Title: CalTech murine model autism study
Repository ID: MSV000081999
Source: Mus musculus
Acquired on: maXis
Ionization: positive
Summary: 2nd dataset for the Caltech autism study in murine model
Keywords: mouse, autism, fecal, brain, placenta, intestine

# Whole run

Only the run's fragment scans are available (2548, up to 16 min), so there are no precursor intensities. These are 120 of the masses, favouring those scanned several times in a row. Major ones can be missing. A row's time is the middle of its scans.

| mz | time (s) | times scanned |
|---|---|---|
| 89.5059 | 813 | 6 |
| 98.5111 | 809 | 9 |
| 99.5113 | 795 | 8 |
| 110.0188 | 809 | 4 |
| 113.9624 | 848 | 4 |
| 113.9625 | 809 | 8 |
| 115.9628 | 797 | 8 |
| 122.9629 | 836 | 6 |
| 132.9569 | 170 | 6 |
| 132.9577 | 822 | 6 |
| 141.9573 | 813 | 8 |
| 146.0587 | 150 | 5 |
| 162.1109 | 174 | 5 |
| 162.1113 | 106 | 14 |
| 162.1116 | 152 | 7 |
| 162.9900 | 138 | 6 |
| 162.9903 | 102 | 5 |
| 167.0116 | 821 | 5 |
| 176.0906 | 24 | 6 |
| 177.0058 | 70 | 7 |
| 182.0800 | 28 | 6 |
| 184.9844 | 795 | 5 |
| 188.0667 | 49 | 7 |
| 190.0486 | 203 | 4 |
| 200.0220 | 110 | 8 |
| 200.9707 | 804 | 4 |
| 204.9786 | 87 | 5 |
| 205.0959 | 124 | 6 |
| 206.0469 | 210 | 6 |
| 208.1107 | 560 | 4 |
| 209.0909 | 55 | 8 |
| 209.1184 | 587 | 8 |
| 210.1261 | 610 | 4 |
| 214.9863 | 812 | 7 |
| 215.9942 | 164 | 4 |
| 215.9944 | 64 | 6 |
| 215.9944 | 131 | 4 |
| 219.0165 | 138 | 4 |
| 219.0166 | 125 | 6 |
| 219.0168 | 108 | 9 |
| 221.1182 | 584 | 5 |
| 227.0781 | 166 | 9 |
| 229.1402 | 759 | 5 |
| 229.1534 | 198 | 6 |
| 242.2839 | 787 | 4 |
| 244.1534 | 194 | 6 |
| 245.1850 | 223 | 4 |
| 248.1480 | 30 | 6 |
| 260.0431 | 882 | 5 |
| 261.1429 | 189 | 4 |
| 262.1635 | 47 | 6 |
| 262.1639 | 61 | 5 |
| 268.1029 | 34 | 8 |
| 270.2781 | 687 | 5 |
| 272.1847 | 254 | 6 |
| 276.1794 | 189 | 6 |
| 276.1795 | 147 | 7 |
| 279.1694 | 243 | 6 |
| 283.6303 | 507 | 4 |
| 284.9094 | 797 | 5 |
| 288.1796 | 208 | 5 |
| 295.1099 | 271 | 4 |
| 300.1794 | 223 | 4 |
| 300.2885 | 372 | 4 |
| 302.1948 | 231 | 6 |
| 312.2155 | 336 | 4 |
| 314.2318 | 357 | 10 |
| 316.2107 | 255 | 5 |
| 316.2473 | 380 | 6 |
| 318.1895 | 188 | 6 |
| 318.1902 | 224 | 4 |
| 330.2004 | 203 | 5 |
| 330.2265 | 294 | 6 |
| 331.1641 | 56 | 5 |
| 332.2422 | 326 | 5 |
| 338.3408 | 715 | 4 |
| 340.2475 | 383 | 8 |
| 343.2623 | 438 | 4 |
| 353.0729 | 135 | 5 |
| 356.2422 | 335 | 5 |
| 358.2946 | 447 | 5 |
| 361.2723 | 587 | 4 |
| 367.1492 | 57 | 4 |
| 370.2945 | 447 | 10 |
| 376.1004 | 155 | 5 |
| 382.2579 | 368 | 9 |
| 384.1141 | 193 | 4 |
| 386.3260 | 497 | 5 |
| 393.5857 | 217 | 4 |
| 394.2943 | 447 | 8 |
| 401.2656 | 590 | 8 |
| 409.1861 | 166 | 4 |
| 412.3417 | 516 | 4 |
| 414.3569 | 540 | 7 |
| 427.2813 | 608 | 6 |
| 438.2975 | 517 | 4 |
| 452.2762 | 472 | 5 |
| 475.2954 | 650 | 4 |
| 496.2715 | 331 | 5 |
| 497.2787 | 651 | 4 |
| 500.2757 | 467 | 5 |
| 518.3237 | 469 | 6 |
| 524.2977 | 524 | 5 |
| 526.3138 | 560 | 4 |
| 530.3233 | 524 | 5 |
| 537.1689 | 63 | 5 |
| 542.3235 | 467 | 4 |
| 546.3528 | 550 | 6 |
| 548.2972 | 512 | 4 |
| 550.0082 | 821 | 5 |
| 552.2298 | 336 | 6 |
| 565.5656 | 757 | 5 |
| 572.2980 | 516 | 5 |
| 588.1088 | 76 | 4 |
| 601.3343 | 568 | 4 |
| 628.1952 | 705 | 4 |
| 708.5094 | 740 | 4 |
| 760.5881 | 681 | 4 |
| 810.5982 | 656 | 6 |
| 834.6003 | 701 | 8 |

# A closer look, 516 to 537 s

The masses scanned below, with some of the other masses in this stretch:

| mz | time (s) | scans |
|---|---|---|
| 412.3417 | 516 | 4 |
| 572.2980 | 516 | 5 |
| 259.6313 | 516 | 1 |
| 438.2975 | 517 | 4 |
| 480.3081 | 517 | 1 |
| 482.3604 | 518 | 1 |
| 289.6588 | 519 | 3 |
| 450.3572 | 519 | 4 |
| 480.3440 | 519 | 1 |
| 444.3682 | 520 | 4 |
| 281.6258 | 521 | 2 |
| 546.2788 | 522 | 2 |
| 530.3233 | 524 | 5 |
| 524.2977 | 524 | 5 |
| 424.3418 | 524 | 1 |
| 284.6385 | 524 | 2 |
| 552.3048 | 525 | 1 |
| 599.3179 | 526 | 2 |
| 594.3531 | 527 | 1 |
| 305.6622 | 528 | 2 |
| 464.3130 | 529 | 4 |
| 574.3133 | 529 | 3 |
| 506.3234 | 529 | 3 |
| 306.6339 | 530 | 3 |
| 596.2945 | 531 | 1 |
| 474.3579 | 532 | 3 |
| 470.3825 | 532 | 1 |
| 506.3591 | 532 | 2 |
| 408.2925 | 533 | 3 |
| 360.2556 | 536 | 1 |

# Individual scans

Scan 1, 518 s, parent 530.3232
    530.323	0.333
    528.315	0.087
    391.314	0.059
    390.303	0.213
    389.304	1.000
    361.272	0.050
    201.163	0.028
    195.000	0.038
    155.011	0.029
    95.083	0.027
Level 3: LPE 22:4 | C27H48NO7P | [M+H]+. The chain is known only by its carbons and double bonds.
Annotated peaks:
530.323 C27H49NO7P+ precursor
389.304 C25H41O3+
361.272 C23H37O3+

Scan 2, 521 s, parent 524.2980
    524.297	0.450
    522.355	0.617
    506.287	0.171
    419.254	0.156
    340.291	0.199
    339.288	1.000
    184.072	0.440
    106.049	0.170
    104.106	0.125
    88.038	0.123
C24H47NO9P+; most likely C24H46NO9P as [M+H]+. No structure assigned. Likely class: Glycerophospholipids.
Annotated peaks:
524.297 C24H47NO9P+ precursor
506.287 C24H45NO8P+ (loss of H2O)
419.254 C21H40O6P+
339.288 C21H39O3+
184.072 C5H15NO4P+
106.049 C3H8NO3+
104.106 C5H14NO+
88.038 C3H6NO2+

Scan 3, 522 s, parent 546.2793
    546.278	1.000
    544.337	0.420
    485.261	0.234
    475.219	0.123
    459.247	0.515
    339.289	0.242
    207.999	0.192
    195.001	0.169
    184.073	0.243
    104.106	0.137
Comes out with scan 2, and together they fit one molecule, C24H46NO9P, as [M+H]+ there and [M+Na]+ here. Likely the lipid LPS 18:1 (C24H46NO9P, [M+Na]+).
Annotated peaks:
546.278 C24H46NNaO9P+ precursor
485.261 C23H43NaO7P+ (loss of CH3NO2)
339.289 C21H39O3+
195.001 C3H9NaO6P+
104.106 C5H14NO+

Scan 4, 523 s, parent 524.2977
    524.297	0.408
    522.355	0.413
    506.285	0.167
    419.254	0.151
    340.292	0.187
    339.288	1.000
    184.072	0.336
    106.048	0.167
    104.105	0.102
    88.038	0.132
Elutes with scan 3, and together they fit one molecule, C24H46NO9P, as [M+Na]+ there and [M+H]+ here. That would make the ion C24H47NO9P+.
Annotated peaks:
524.297 C24H47NO9P+ precursor
506.285 C24H45NO8P+ (loss of H2O)
419.254 C21H40O6P+
339.288 C21H39O3+
184.072 C5H15NO4P+
106.048 C3H8NO3+
104.105 C5H14NO+
88.038 C3H6NO2+

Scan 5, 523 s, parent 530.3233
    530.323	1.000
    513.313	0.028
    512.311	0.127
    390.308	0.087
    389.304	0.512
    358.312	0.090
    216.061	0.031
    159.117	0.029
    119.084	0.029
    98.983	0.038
lysophosphatidylethanolamine; LPE 22:4; C27H48NO7P; [M+H]+.
Annotated peaks:
530.323 C27H49NO7P+ precursor
512.311 C27H47NO6P+ (loss of H2O)
389.304 C25H41O3+
216.061 C5H15NO6P+
159.117 C12H15+
119.084 C9H11+
98.983 H4O4P+

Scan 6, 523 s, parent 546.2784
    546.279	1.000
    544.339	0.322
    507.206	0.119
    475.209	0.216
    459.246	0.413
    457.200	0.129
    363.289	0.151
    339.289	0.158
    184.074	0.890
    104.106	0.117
Appears at about the same time as scan 2, and together they fit one molecule, C24H46NO9P, as [M+H]+ there and [M+Na]+ here. The ion is then C24H46NNaO9P+.
Annotated peaks:
546.279 C24H46NNaO9P+ precursor
363.289 C23H39O3+
339.289 C21H39O3+
104.106 C5H14NO+

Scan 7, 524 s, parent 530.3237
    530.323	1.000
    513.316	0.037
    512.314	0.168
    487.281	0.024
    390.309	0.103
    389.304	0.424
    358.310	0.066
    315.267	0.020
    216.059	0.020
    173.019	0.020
C27H48NO7P, [M+H]+: LPE 22:4 or an isomer (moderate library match). Double-bond position and branching are not determined. Belongs to lysophosphatidylethanolamine.
Annotated peaks:
530.323 C27H49NO7P+ precursor
389.304 C25H41O3+
358.310 C24H40NO+
315.267 C22H35O+
173.019 C3H10O6P+

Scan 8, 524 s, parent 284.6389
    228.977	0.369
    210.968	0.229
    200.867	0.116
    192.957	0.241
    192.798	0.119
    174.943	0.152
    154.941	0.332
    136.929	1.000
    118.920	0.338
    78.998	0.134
Reads as inorganic or metal-containing ion. A better scan would help confirm this.

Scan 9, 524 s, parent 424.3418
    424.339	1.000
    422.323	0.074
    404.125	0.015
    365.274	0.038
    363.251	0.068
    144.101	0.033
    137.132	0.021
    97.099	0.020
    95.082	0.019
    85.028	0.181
Ion formula C25H46NO4+; adduct and structure open. Likely class: Fatty Acyls.
Annotated peaks:
424.339 C25H46NO4+ precursor
144.101 C7H14NO2+
137.132 C10H17+
85.028 C4H5O2+

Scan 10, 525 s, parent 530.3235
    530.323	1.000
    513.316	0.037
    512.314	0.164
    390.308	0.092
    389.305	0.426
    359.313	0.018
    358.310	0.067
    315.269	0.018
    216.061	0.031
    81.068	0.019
Fragments are those of a lysophosphatidylethanolamine. Mass fits LPE 22:4, C27H48NO7P, as [M+H]+.
Annotated peaks:
530.323 C27H49NO7P+ precursor
512.314 C27H47NO6P+ (loss of H2O)
389.305 C25H41O3+
358.310 C24H40NO+
216.061 C5H15NO6P+

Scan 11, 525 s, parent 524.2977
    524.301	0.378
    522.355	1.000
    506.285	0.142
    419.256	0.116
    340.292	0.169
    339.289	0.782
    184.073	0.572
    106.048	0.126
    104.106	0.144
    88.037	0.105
Comes out with scan 3, and together they fit one molecule, C24H46NO9P, as [M+Na]+ there and [M+H]+ here. So this ion is probably C24H47NO9P+.
Annotated peaks:
524.301 C24H47NO9P+ precursor
506.285 C24H45NO8P+ (loss of H2O)
419.256 C21H40O6P+
339.289 C21H39O3+
106.048 C3H8NO3+
104.106 C5H14NO+
88.037 C3H6NO2+

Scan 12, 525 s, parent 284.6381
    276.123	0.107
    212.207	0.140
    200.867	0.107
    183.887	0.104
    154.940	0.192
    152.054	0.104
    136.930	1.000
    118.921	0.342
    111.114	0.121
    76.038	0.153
Reads as inorganic or metal-containing ion. A better scan would help confirm this.

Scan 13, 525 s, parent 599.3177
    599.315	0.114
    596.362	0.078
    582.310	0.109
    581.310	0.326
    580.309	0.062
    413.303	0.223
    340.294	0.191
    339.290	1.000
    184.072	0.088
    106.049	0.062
Likely the lipid LPI 18:1 (C27H51O12P, [M+H]+).
Annotated peaks:
599.315 C27H52O12P+ precursor
413.303 C20H46O6P+
339.290 C21H39O3+

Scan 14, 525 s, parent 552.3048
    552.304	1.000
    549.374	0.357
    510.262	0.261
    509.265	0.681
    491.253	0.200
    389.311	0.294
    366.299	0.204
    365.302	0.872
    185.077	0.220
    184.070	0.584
Elutes with scan 1, and together they fit one molecule, C27H48NO7P, as [M+H]+ there and [M+Na]+ here. Likely the lipid LPE 22:4 (C27H48NO7P, [M+Na]+). A better scan would help confirm this.
Annotated peaks:
552.304 C27H48NNaO7P+ precursor
509.265 C25H43NaO7P+ (loss of C2H5N)
491.253 C25H41NaO6P+ (loss of C2H7NO)
366.299 C22H40NO3+
185.077 C7H14NaO4+

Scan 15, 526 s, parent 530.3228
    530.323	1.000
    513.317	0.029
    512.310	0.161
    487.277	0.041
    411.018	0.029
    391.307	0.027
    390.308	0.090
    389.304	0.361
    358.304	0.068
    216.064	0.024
[M+H]+ of LPE 22:4, C27H48NO7P.
Annotated peaks:
530.323 C27H49NO7P+ precursor
512.310 C27H47NO6P+ (loss of H2O)
487.277 C25H44O7P+ (loss of C2H5N)
389.304 C25H41O3+
216.064 C12H10NO3+

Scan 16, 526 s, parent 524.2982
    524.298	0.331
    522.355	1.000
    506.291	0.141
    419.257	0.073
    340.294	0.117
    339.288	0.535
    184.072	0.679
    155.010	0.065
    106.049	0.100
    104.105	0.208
Comes out with scan 3, and the two masses fit one molecule, C24H46NO9P, as [M+Na]+ there and [M+H]+ here. That would make the ion C24H47NO9P+.
Annotated peaks:
524.298 C24H47NO9P+ precursor
339.288 C21H39O3+
184.072 C5H15NO4P+
155.010 C3H8O5P+
106.049 C3H8NO3+
104.105 C5H14NO+

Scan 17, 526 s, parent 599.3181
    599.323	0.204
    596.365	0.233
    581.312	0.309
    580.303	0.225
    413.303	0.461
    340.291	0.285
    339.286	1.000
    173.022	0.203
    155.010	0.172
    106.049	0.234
Likely the lipid LPI 18:1 (C27H51O12P, [M+H]+).
Annotated peaks:
413.303 C20H46O6P+
339.286 C21H39O3+
155.010 C3H8O5P+

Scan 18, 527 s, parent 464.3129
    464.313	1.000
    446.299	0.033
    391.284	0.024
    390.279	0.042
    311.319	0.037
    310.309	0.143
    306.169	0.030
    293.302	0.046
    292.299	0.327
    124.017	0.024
Level 3: C23H46NO6P | [M+H]+ | LPE O-18:2 or isomer. Compound class: ether lysophosphatidylethanolamine.
Annotated peaks:
464.313 C23H47NO6P+ precursor
446.299 C23H45NO5P+ (loss of H2O)
310.309 C20H40NO+
292.299 C20H38N+

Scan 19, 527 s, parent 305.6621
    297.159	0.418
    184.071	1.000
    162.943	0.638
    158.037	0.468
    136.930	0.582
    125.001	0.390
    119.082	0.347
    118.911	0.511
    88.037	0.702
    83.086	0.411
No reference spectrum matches. No formula scored well. By mass alone: 83.086 C6H11+.

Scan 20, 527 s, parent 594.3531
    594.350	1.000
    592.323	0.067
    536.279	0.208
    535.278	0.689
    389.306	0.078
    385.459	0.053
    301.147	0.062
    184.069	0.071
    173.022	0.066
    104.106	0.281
A weak lead: LPC 22:4, C30H54NO7P, [M+Na]+.
Annotated peaks:
594.350 C30H54NNaO7P+ precursor
535.278 C27H45NaO7P+ (loss of C3H9N)
104.106 C5H14NO+

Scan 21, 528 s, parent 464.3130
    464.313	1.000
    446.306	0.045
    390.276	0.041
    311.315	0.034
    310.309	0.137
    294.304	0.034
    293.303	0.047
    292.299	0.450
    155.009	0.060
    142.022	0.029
Tentative: LPE O-18:2 (C23H46NO6P, [M+H]+). Class: ether lysophosphatidylethanolamine.
Annotated peaks:
464.313 C23H47NO6P+ precursor
390.276 C20H41NO4P+ (loss of C3H6O2)
310.309 C20H40NO+
292.299 C20H38N+
155.009 C3H8O5P+

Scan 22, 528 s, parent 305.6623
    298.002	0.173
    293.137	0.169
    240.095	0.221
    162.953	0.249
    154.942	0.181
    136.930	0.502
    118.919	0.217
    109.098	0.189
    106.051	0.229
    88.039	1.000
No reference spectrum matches. No formula scored well. By mass alone: 88.039 C3H6NO2+.

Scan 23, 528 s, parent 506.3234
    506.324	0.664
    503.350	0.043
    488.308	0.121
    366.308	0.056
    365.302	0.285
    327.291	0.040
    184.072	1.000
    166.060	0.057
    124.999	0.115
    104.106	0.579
Ion formula C25H49NO7P+; adduct and structure open. Likely class: Glycerophospholipids.
Annotated peaks:
506.324 C25H49NO7P+ precursor
488.308 C25H47NO6P+ (loss of H2O)
365.302 C23H41O3+
184.072 C5H15NO4P+
124.999 C2H6O4P+
104.106 C5H14NO+

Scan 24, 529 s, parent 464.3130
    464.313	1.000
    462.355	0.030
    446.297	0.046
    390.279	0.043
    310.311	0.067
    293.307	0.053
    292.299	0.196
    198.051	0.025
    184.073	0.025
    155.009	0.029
Likely the lipid LPE O-18:2 (C23H46NO6P, [M+H]+).
Annotated peaks:
464.313 C23H47NO6P+ precursor
446.297 C23H45NO5P+ (loss of H2O)
310.311 C20H40NO+
292.299 C20H38N+
198.051 C5H13NO5P+
155.009 C3H8O5P+

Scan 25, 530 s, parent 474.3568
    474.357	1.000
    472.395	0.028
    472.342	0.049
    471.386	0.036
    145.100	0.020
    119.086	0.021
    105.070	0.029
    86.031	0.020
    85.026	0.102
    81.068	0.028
Tentative composition C29H48NO4+.

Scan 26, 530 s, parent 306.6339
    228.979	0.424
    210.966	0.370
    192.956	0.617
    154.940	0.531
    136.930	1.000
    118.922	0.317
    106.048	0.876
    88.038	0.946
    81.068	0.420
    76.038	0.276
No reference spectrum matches. No formula scored well. By mass alone: 106.048 C3H8NO3+, 88.038 C3H6NO2+, 76.038 C2H6NO2+.

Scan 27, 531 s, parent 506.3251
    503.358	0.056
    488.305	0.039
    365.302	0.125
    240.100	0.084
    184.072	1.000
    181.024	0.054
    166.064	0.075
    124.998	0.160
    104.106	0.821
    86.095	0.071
Ion formula C25H49NO7P+; adduct and structure open. Likely class: Glycerophospholipids.
Annotated peaks:
365.302 C23H41O3+
240.100 C15H14NO2+
184.072 C5H15NO4P+
181.024 C5H10O5P+
166.064 C12H8N+
124.998 C2H6O4P+
104.106 C5H14NO+
86.095 C5H12N+

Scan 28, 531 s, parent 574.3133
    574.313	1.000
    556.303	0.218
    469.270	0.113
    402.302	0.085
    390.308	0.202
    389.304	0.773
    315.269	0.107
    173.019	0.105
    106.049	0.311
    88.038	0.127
[M+H]+ of LPS 22:4, C28H48NO9P.
Annotated peaks:
574.313 C28H49NO9P+ precursor
556.303 C28H47NO8P+ (loss of H2O)
469.270 C25H42O6P+
389.304 C25H41O3+
173.019 C3H10O6P+
106.049 C3H8NO3+
88.038 C3H6NO2+

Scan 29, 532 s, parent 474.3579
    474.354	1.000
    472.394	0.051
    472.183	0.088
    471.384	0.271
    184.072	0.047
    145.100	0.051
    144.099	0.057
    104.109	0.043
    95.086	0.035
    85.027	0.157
Tentative composition C29H48NO4+. A better scan would help confirm this.

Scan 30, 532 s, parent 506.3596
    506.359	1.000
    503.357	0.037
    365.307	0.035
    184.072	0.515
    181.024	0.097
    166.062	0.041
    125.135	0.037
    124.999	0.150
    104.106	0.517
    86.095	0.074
[M+H]+ of LPC O-18:2, C26H52NO6P.
Annotated peaks:
506.359 C26H53NO6P+ precursor
184.072 C5H15NO4P+
181.024 C5H10O5P+
166.062 C5H13NO3P+
124.999 C2H6O4P+
104.106 C5H14NO+
86.095 C5H12N+

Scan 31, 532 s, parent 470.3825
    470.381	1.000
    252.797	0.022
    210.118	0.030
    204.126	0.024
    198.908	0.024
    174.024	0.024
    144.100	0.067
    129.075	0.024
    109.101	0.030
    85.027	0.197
CAR 20:1;O, C27H51NO5, [M+H]+; acylcarnitine by its class-specific fragments.
Annotated peaks:
470.381 C27H52NO5+ precursor
144.100 C7H14NO2+
109.101 C8H13+
85.027 C4H5O2+

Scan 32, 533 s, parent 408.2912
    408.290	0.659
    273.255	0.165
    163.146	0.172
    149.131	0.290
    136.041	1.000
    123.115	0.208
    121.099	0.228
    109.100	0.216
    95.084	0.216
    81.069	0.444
C24H42NO2S+; most likely C24H41NO2S as [M+H]+. No structure assigned. Likely class: Prenol lipids.
Annotated peaks:
408.290 C24H42NO2S+ precursor
273.255 C20H33+
163.146 C12H19+
149.131 C11H17+
136.041 C4H10NO2S+
123.115 C9H15+
109.100 C8H13+
95.084 C7H11+
81.069 C6H9+
Possible structures for C24H41NO2S [M+H]+ (probability):
COC(=O)C(N)CSCC=C(C)CCC=C(C)CCC=C(C)CCC=C(C)C: 33%
COC(=O)C(CS)NCC=C(C)CCC=C(C)CCC=C(C)CCC=C(C)C: 5%
COC(=O)C(N)CSC(C=C(C)CCC=C(C)C)CC=C(C)CCC=C(C)C: 3%
something else: 59%

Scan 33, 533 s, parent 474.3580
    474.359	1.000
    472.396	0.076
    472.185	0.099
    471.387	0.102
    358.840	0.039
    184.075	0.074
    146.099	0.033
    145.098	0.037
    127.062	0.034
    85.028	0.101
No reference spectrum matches. No formula scored well. By mass alone: 85.028 C4H5O2+.

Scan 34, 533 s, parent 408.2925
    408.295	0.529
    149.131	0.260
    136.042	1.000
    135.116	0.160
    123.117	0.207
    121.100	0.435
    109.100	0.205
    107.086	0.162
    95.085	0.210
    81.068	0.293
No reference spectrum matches. No formula scored well. By mass alone: 135.116 C10H15+, 123.117 C9H15+, 109.100 C8H13+, 107.086 C8H11+, 95.085 C7H11+.

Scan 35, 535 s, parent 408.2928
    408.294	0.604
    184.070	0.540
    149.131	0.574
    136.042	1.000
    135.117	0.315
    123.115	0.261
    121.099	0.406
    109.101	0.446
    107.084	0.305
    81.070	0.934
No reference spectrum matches. No formula scored well. By mass alone: 135.117 C10H15+, 109.101 C8H13+, 81.070 C6H9+.

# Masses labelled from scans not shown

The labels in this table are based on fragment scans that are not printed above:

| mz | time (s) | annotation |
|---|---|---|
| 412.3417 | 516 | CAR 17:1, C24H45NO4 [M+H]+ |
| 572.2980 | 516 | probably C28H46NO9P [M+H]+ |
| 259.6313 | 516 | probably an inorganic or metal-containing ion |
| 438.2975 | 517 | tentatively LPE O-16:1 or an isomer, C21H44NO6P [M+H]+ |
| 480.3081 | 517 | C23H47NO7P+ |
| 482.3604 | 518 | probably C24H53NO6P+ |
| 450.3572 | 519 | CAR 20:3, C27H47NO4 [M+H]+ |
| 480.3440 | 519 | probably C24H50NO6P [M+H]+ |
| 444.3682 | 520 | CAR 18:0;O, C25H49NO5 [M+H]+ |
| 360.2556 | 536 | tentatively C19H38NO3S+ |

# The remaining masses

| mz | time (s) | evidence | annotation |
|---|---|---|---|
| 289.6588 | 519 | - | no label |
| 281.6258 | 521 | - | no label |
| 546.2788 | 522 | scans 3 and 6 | likely LPS 18:1, C24H46NO9P [M+Na]+ |
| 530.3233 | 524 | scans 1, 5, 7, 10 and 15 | LPE 22:4, C27H48NO7P [M+H]+ |
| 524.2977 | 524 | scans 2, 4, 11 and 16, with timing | probably [M+H]+ of the molecule that gives 546.2788 (likely LPS 18:1) |
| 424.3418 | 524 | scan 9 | C25H46NO4+ |
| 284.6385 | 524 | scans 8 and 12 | probably an inorganic or metal-containing ion |
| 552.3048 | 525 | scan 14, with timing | probably [M+Na]+ of the molecule that gives 530.3233 (LPE 22:4) |
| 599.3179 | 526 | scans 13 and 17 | likely LPI 18:1, C27H51O12P [M+H]+ |
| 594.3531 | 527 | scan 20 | tentatively LPC 22:4, C30H54NO7P [M+Na]+ |
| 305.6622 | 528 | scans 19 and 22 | no label |
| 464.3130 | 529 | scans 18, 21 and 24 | likely LPE O-18:2, C23H46NO6P [M+H]+ |
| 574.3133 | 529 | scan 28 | LPS 22:4, C28H48NO9P [M+H]+ |
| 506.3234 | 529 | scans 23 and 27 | C25H49NO7P+ |
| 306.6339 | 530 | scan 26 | no label |
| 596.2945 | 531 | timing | probably [M+Na]+ of the molecule that gives 574.3133 (LPS 22:4) |
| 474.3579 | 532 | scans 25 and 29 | tentatively C29H48NO4+ |
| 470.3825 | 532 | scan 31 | CAR 20:1;O, C27H51NO5 [M+H]+ |
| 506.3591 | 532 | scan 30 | LPC O-18:2, C26H52NO6P [M+H]+ |
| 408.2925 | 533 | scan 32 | probably C24H41NO2S [M+H]+ |

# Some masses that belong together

- At 522 s, 2 masses probably come from one molecule, likely LPS 18:1 (C24H46NO9P): 546.2788 [M+Na]+ and 524.2977 [M+H]+.
- At 524 s, 2 masses probably come from one molecule, LPE 22:4 (C27H48NO7P): 530.3233 [M+H]+ and 552.3048 [M+Na]+.
- At 529 s, 2 masses probably come from one molecule, LPS 22:4 (C28H48NO9P): 574.3133 [M+H]+ and 596.2945 [M+Na]+.